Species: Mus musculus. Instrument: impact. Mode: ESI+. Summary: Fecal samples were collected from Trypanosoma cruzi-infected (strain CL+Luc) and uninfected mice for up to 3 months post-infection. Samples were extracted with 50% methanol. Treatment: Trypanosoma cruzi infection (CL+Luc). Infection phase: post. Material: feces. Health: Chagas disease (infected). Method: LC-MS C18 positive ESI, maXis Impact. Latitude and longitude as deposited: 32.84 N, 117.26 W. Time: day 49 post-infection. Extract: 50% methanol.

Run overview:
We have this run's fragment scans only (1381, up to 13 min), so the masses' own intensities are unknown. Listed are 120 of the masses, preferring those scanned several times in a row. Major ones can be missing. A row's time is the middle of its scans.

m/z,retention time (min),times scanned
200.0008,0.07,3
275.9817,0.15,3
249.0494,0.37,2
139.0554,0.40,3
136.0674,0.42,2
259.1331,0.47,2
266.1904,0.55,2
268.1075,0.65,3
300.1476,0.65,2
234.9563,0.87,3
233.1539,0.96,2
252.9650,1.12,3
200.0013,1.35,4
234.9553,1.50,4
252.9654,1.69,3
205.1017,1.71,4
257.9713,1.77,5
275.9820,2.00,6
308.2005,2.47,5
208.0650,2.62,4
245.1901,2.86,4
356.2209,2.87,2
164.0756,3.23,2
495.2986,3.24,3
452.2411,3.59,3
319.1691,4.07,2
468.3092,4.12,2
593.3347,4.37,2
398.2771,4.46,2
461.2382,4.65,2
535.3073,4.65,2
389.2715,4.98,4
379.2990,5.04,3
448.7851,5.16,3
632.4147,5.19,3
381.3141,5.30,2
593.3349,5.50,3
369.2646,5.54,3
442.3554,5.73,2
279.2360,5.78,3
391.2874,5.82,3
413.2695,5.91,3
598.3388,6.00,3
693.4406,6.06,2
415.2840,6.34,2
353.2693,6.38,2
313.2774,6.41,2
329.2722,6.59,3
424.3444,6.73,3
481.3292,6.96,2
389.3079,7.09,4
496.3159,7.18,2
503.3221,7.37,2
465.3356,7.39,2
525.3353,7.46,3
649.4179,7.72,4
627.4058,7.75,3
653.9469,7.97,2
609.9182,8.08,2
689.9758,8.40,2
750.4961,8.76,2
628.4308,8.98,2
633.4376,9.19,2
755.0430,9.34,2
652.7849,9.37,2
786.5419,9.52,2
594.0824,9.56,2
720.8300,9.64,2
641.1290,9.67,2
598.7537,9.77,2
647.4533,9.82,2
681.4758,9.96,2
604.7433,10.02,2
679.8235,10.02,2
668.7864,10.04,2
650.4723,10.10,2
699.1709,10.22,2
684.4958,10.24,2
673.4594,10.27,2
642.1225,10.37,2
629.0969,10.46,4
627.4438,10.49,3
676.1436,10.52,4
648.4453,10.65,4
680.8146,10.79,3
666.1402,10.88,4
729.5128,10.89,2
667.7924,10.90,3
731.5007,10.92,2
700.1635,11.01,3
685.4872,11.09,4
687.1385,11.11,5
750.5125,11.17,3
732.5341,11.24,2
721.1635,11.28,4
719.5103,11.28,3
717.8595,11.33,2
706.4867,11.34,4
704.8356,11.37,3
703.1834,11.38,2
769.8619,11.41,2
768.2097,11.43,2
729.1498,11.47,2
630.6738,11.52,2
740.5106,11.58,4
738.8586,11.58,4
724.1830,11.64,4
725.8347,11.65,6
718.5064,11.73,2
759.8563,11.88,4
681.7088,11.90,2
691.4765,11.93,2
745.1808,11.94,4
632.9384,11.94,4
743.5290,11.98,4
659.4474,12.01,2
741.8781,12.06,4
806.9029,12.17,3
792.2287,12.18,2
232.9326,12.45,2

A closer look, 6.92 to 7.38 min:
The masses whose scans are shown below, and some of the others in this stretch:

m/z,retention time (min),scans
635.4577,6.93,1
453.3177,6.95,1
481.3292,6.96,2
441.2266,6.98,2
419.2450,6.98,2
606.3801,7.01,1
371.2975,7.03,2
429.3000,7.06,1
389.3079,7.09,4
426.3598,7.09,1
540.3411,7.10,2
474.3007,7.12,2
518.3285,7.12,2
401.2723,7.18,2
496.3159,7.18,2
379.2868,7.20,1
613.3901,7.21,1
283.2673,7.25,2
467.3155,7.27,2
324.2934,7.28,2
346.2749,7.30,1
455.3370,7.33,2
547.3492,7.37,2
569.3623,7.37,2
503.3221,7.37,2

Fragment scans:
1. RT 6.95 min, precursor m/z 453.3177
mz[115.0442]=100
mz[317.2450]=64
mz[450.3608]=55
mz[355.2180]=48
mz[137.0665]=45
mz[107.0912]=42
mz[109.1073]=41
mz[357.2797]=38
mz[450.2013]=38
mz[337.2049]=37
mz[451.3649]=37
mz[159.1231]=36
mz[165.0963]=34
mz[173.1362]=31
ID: Best ion formula, uncertain: C24H46NaO6+. This scan alone may not settle the call.

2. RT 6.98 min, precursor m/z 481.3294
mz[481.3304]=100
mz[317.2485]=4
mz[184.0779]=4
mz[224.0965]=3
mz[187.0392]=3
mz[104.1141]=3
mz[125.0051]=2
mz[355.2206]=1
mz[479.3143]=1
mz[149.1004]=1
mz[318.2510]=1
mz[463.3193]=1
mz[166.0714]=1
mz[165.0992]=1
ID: Losses from the precursor: H2O to 463.3193. No confident formula. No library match.

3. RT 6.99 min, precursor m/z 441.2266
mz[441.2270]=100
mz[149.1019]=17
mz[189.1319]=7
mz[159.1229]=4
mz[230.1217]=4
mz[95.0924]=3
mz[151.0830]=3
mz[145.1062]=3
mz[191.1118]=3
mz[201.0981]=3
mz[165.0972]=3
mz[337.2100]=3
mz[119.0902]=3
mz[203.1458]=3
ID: Ion formula C24H34NaO6+; adduct and structure open. This scan alone may not settle the call.

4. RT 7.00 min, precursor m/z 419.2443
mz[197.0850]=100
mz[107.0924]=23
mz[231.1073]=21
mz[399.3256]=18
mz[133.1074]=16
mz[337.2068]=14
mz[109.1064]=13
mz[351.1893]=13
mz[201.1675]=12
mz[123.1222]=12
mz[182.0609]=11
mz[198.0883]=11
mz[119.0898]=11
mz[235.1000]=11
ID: Best ion formula, uncertain: C24H35O6+. This scan alone may not settle the call. Some main peaks are unassigned, so the spectrum may be mixed.

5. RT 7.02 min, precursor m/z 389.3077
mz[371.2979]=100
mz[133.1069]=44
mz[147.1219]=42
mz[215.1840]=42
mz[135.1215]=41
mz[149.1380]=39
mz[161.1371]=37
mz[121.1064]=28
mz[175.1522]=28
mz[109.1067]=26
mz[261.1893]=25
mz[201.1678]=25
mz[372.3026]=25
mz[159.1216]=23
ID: Ion formula C25H41O3+; adduct and structure open. This scan alone may not settle the call. Some main peaks are unassigned, so the spectrum may be mixed.

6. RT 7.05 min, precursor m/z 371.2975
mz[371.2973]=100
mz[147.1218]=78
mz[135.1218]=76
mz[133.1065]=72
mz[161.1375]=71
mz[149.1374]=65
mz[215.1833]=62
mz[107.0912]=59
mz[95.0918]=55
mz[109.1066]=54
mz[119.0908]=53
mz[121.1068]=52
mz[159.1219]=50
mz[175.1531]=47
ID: Best ion formula, uncertain: C25H39O2+. This scan alone may not settle the call. Some main peaks are unassigned, so the spectrum may be mixed.

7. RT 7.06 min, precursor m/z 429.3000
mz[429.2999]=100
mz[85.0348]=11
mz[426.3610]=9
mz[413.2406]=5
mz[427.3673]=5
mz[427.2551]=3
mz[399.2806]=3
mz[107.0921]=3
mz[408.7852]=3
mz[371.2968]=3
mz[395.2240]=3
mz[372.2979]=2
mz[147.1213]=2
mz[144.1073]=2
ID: Best ion formula, uncertain: C25H42NaO4+. This scan alone may not settle the call.

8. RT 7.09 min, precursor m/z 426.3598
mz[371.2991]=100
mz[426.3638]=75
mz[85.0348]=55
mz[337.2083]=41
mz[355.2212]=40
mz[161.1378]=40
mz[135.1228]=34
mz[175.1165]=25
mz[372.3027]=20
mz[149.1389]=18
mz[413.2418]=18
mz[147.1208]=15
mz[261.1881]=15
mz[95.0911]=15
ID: Ion formula C25H48NO4+; adduct and structure open. This scan alone may not settle the call. Some main peaks are unassigned, so the spectrum may be mixed.

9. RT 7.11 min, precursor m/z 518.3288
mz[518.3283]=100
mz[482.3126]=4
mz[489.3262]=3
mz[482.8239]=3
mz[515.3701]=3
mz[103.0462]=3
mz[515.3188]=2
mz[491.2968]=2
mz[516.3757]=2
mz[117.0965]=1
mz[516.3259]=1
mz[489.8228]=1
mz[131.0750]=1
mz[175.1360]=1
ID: Best ion formula, uncertain: C26H49NO7P+. This scan alone may not settle the call.

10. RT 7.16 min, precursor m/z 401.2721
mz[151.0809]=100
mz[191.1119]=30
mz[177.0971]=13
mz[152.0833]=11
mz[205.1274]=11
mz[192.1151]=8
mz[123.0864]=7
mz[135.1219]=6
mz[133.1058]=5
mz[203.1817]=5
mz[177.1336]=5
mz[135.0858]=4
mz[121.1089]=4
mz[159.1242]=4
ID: Best ion formula, uncertain: C23H38NaO4+. This ion alone may not settle the call. Some main peaks are unassigned, so the spectrum may be mixed.

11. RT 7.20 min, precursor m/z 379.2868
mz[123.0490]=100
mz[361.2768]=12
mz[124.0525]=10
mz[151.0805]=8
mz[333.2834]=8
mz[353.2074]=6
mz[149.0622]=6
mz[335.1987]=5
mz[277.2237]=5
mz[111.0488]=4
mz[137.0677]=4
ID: Ion C23H39O4+, likely [M+H]+ of C23H38O4; structure open. Some main peaks are unassigned, so the spectrum may be mixed.

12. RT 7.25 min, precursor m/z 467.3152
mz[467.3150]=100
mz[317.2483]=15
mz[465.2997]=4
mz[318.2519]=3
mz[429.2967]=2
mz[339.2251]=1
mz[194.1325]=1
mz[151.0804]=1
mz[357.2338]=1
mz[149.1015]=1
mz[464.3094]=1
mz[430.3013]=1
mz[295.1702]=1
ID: Best ion formula, uncertain: C28H44NaO4+. This scan alone may not settle the call. Estimated probability 0.82.
Annotated peaks:
  295.1702: C18H24NaO2+
  429.2967: C25H42NaO4+ (loss of C3H2)
  467.3150: C28H44NaO4+ (precursor)

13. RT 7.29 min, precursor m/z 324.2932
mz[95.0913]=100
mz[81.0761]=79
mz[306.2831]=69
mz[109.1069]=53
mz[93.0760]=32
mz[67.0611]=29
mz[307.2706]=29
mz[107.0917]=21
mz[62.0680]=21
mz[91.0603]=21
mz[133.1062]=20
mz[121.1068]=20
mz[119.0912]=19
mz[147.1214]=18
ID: Best ion formula, uncertain: C20H38NO2+. This scan alone may not settle the call. Some main peaks are unassigned, so the spectrum may be mixed.

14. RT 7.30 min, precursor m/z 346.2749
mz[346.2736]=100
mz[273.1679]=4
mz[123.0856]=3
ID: Best ion formula, uncertain: C22H36NO2+. This scan alone may not settle the call.

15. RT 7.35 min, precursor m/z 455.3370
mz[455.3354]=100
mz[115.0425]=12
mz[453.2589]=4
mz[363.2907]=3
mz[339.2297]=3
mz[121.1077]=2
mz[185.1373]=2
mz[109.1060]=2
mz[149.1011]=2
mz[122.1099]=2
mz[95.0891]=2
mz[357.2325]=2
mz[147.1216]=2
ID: Best ion formula, uncertain: C24H48NaO6+. This scan alone may not settle the call.

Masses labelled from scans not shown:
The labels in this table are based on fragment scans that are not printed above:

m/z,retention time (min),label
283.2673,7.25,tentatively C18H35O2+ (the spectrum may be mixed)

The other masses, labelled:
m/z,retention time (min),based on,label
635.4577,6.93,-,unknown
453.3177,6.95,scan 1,tentatively C24H46NaO6+
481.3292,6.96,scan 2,unknown
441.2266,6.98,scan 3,probably C24H34NaO6+
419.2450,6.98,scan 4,tentatively C24H35O6+ (the spectrum may be mixed)
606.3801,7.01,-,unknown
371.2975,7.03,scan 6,tentatively C25H39O2+ (the spectrum may be mixed)
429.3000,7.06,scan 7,tentatively C25H42NaO4+
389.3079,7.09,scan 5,probably C25H41O3+ (the spectrum may be mixed)
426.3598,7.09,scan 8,probably C25H48NO4+ (the spectrum may be mixed)
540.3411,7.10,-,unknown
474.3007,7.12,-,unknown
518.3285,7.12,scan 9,tentatively C26H49NO7P+
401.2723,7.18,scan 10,tentatively C23H38NaO4+ (the spectrum may be mixed)
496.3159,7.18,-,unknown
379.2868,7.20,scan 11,probably C23H38O4 [M+H]+ (the spectrum may be mixed)
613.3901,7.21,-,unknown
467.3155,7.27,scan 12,tentatively C28H44NaO4+
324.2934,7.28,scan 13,tentatively C20H38NO2+ (the spectrum may be mixed)
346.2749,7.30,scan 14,tentatively C22H36NO2+
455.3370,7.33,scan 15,tentatively C24H48NaO6+
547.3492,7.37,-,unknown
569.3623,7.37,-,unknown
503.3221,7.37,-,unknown